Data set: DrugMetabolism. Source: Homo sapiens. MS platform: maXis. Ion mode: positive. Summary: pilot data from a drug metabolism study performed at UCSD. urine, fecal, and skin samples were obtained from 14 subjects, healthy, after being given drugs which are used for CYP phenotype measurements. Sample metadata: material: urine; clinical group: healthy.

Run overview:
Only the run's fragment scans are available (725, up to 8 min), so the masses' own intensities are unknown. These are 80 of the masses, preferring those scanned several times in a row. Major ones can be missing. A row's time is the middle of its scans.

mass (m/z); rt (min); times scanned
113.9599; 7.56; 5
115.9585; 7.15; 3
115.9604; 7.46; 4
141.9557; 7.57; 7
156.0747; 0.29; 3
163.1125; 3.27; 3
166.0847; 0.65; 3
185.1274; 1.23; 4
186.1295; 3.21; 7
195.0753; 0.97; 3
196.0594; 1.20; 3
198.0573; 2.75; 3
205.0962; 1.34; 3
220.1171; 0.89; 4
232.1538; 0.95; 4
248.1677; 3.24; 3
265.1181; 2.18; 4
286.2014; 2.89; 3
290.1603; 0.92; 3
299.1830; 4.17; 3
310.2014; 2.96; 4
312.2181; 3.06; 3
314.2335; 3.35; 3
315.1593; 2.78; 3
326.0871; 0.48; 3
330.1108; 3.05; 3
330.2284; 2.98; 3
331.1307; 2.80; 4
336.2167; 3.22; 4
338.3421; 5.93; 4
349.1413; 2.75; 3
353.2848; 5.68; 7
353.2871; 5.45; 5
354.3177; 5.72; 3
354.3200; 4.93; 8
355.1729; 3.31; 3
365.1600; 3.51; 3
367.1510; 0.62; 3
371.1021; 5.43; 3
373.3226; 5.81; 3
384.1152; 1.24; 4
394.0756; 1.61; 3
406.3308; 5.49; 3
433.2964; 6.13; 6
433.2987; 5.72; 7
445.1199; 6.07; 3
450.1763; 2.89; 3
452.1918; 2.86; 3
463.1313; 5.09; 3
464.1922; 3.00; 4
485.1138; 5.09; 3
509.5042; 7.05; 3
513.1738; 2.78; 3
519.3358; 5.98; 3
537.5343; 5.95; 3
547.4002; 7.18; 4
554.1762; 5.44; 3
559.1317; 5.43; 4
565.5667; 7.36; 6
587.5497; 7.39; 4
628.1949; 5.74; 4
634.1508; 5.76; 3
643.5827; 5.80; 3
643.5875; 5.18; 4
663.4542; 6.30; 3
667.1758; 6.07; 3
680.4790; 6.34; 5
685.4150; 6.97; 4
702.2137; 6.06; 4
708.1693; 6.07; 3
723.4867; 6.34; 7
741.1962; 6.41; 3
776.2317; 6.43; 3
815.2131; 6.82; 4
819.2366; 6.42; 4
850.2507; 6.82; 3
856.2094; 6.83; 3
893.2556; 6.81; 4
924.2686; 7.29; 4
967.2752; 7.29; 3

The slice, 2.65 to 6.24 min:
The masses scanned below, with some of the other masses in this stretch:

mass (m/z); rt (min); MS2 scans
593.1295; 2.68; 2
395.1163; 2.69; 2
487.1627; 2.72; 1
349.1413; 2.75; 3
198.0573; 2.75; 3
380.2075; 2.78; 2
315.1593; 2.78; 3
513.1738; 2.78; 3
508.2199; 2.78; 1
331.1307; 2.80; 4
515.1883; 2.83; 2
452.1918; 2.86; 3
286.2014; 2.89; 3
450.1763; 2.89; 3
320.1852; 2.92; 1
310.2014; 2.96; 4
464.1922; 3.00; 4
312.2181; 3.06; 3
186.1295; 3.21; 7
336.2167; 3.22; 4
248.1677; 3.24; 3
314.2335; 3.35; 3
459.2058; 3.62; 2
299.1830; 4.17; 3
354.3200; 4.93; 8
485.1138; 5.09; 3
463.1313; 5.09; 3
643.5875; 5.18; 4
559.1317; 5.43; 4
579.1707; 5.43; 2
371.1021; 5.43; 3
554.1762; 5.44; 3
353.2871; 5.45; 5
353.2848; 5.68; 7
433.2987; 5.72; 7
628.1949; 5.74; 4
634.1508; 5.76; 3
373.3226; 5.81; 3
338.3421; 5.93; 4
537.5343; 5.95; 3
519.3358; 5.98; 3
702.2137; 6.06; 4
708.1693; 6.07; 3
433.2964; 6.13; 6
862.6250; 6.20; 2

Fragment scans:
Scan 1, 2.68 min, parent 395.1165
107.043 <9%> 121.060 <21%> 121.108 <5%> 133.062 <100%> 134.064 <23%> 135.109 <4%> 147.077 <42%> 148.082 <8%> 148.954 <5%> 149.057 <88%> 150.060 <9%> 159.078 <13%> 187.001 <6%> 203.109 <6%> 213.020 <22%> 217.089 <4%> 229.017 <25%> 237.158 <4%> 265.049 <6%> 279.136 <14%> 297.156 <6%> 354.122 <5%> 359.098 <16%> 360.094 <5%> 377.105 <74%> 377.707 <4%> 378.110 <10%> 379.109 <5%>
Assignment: Mass differences fit H2O to 377.105. Candidate ion formulas, none certain: C20H19N4O3S+ 0.21.

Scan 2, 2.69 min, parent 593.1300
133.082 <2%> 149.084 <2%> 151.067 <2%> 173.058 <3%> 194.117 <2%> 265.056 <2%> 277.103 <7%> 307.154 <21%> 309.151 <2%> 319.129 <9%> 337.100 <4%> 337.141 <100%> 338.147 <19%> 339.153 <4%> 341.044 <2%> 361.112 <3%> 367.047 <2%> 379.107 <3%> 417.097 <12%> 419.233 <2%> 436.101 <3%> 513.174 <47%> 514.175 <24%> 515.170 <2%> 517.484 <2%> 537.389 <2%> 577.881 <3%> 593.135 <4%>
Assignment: Tentative composition C25H30NaO13S+.
Peaks: 417.097 = C19H22NaO7S+ (C6H8O6 lost); 513.174 = C25H30NaO10+ (SO3 lost)

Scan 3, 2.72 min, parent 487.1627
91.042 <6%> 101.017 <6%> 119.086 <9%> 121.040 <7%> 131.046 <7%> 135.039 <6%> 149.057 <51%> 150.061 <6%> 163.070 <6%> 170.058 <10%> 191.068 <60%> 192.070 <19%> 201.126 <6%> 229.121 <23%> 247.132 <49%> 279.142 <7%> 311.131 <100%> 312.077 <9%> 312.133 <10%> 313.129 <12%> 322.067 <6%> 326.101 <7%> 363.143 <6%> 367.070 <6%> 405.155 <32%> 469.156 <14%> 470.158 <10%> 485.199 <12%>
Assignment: Formula only (level 4): ion C24H20FN8O3+; adduct uncertain.
Peaks: 311.131 = C17H16FN4O+ (C7H4N4O2 lost); 469.156 = C24H18FN8O2+ (H2O lost)

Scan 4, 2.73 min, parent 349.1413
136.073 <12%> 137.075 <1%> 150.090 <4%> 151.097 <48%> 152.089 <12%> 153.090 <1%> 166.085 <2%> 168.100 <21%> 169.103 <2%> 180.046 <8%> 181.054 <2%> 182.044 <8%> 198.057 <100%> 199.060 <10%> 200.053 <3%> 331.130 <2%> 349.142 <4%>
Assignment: Tentative composition C20H22NaO4+. This ion alone may not settle the call. Much of the strong signal is not assigned to this ion.

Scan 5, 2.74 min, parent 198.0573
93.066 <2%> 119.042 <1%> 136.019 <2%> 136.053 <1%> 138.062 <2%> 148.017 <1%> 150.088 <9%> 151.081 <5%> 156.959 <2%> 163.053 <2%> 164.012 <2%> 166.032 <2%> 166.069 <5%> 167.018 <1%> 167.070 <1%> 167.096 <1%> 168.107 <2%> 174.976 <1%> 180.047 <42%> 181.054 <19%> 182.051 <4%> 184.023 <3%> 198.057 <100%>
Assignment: Ion C9H12NO2S+, likely [M+H]+ of C9H11NO2S; structure open. This scan alone may not settle the call.
Peaks: 166.032 = C8H8NOS+ (CH4O lost); 180.047 = C9H10NOS+ (H2O lost); 198.057 = C9H12NO2S+ precursor

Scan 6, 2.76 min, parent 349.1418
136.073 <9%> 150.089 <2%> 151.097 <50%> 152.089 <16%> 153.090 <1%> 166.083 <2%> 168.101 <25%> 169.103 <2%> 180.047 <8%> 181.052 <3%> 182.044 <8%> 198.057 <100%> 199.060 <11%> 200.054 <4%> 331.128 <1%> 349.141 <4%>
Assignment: Tentative composition C20H22NaO4+. This ion alone may not settle the call. Much of the strong signal is not assigned to this ion.

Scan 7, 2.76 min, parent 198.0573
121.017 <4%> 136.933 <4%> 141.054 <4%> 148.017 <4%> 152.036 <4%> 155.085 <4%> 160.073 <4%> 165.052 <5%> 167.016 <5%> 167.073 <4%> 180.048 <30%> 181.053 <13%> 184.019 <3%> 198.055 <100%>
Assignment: Ion C9H12NO2S+, likely [M+H]+ of C9H11NO2S; structure open. This scan alone may not settle the call.
Peaks: 167.016 = C8H7O2S+ (CH5N lost); 180.048 = C9H10NOS+ (H2O lost); 198.055 = C9H12NO2S+ precursor

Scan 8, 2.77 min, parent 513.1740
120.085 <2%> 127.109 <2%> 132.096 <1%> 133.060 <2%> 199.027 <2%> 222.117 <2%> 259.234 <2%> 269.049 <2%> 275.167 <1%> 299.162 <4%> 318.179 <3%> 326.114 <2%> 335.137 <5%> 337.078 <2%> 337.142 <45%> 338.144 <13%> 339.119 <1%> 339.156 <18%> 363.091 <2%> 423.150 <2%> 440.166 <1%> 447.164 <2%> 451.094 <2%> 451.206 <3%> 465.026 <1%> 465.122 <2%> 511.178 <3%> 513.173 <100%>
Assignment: Tentative composition C25H30NaO10+. This scan alone may not settle the call.

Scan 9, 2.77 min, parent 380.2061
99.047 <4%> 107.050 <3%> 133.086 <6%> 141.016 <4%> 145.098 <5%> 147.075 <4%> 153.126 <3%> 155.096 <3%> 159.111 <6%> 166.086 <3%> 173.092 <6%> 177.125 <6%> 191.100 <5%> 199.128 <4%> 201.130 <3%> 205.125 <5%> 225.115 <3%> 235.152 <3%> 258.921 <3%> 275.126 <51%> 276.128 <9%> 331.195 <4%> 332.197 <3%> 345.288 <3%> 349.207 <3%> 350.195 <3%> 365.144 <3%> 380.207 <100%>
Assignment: Composition C20H30NO6+; not identified further.
Peaks: 107.050 = C7H7O+; 133.086 = C6H13O3+; 153.126 = C10H17O+; 166.086 = C9H12NO2+; 177.125 = C12H17O+; 235.152 = C11H23O5+ (C9H7NO lost); 275.126 = C16H19O4+ (C4H11NO2 lost); 350.195 = C19H28NO5+ (CH2O lost); 380.207 = C20H30NO6+ precursor

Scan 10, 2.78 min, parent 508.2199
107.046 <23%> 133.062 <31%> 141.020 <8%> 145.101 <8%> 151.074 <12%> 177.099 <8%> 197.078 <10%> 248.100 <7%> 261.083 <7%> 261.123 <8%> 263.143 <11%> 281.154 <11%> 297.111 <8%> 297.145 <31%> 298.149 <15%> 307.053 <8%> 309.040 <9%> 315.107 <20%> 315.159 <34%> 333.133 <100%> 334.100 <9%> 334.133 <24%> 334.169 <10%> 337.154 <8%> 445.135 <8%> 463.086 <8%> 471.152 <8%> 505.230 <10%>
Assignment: Ion C25H34NO10+, likely [M+NH4]+ of C25H30O10; structure open. This scan alone may not settle the call.
Peaks: 145.101 = C11H13+; 151.074 = C9H11O2+; 197.078 = C10H13O4+; 261.123 = C19H17O+; 263.143 = C19H19O+; 281.154 = C19H21O2+; 297.111 = C18H17O4+; 297.145 = C19H21O3+; 315.107 = C14H19O8+ (C11H15NO2 lost); 315.159 = C19H23O4+ (C6H11NO6 lost); 333.133 = C18H21O6+ (C7H13NO4 lost)

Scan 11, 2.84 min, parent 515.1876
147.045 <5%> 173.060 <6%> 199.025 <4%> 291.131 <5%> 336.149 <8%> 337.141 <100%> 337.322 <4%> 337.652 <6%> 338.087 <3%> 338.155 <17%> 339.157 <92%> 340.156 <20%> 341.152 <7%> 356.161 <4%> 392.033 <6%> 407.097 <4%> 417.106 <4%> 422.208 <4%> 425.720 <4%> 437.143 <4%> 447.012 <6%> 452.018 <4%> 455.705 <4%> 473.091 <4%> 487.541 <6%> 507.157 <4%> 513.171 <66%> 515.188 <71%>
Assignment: Ion C25H32NaO10+, likely [M+Na]+ of C25H32O10; structure open. This ion alone may not settle the call.
Peaks: 173.060 = C11H9O2+; 515.188 = C25H32NaO10+ precursor

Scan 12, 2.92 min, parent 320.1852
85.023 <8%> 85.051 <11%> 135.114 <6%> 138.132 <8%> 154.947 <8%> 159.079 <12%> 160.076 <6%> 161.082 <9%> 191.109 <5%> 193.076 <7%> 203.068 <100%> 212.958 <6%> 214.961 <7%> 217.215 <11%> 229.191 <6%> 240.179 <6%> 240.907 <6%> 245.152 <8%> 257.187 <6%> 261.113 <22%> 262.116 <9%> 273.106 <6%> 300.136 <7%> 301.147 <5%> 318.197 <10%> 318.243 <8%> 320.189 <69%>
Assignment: Mass differences fit C3H9N to 261.113. Candidate ion formulas, none certain: C18H26NO4+ 0.57. Under C18H26NO4+: assigned product ions: 261.113 C15H17O4+, 245.152 C16H21O2+, 203.068 C12H11O3+, 161.082 C7H13O4+, 160.076 C10H10NO+, 159.079 C11H11O+.

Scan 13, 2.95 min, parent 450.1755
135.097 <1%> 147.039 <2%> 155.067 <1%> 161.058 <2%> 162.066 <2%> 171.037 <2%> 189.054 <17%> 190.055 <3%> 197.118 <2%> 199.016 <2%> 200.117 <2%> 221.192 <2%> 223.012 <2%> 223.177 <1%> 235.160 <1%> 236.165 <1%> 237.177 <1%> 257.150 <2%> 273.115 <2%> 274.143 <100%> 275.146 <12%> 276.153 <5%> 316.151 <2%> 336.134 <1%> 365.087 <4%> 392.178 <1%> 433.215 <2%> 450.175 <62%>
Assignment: Ion C22H28NO9+, likely [M+H]+ of C22H27NO9; structure open. Class: Organooxygen compounds.
Chance of each structure for C22H27NO9 [M+H]+: O=C(O)C1OC(Oc2cc(C=CC=CC(=O)N3CCCCC3)ccc2O)C(O)C(O)C1O 0.17; O=C(O)C1OC(Oc2ccc(C=CC=CC(=O)N3CCCCC3)cc2O)C(O)C(O)C1O (in silico) 0.06; not listed 0.77
Peaks: 189.054 = C11H9O3+; 274.143 = C16H20NO3+ (C6H8O6 lost); 365.087 = C17H17O9+ (C5H11N lost); 450.175 = C22H28NO9+ precursor

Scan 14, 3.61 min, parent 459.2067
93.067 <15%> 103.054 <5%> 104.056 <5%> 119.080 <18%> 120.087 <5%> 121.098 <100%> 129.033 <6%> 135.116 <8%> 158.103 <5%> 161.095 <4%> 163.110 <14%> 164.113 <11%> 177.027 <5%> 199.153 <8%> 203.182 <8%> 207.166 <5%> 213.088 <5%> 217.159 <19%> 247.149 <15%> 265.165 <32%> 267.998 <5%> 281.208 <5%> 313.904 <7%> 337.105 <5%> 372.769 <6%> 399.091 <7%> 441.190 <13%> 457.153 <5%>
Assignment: Fragments with one fitting formula: 119.080 C4H11N2O2+, 103.054 C8H7+.

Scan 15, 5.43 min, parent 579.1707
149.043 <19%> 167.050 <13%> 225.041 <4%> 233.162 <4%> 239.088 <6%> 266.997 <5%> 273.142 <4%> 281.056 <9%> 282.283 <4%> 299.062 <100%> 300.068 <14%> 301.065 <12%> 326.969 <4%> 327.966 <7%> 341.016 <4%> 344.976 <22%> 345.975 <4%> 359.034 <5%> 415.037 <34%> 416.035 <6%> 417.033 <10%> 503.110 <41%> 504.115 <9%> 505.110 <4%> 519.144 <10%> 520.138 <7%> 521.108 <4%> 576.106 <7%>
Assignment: Likely siloxane background ion.

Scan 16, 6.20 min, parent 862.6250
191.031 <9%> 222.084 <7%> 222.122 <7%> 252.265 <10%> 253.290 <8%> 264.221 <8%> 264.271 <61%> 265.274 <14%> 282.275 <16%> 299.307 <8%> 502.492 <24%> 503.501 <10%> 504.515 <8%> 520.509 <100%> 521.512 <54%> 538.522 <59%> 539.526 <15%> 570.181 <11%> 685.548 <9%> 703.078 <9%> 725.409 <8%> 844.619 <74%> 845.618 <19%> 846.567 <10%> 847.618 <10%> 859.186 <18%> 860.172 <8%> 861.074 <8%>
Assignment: Ion C46H88NO13+, likely [M+H]+ of C46H87NO13; structure open. Class: Sphingolipids.
Peaks: 252.265 = C17H34N+; 253.290 = C18H37+; 282.275 = C18H36NO+; 502.492 = C34H64NO+; 504.515 = C34H66NO+; 520.509 = C34H66NO2+; 538.522 = C34H68NO3+; 844.619 = C46H86NO12+ (H2O lost)

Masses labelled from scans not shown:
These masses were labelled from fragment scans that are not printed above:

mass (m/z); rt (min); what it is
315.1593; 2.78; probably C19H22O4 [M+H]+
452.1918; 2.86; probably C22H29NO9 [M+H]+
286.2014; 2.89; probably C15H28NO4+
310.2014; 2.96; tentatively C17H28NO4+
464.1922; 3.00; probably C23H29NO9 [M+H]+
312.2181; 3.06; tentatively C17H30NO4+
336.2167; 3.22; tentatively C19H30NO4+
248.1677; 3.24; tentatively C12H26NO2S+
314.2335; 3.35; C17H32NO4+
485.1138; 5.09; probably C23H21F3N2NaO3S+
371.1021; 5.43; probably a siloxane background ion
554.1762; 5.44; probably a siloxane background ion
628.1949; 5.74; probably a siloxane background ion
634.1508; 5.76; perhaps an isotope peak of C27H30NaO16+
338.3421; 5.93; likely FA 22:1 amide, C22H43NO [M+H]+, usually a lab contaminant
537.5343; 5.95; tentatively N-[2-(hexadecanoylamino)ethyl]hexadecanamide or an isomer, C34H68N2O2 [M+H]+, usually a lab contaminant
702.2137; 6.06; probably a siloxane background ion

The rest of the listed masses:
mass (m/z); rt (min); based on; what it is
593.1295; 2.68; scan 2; tentatively C25H30NaO13S+
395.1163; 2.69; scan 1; unknown
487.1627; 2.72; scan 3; C24H20FN8O3+
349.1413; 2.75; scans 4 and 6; tentatively C20H22NaO4+ (the spectrum may be mixed)
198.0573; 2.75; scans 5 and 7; probably C9H11NO2S [M+H]+
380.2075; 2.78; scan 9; C20H30NO6+
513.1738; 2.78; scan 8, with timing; probably [M+Na]+ of the molecule that gives 508.2199 (C25H30O10)
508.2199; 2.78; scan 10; probably C25H30O10 [M+NH4]+
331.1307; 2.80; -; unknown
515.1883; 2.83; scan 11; probably C25H32O10 [M+Na]+
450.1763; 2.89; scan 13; probably C22H27NO9 [M+H]+
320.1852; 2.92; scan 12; unknown
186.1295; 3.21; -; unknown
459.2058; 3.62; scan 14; unknown
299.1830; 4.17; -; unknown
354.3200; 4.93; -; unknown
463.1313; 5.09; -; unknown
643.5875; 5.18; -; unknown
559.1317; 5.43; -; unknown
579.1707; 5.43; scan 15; probably a siloxane background ion
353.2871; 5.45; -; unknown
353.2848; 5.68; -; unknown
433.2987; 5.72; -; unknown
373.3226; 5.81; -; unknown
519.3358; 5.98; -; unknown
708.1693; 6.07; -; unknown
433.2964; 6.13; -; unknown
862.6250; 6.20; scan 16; probably C46H87NO13 [M+H]+

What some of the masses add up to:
- At 2.78 min, 2 masses probably come from one molecule, C25H30O10: 508.2199 [M+NH4]+ and 513.1738 [M+Na]+.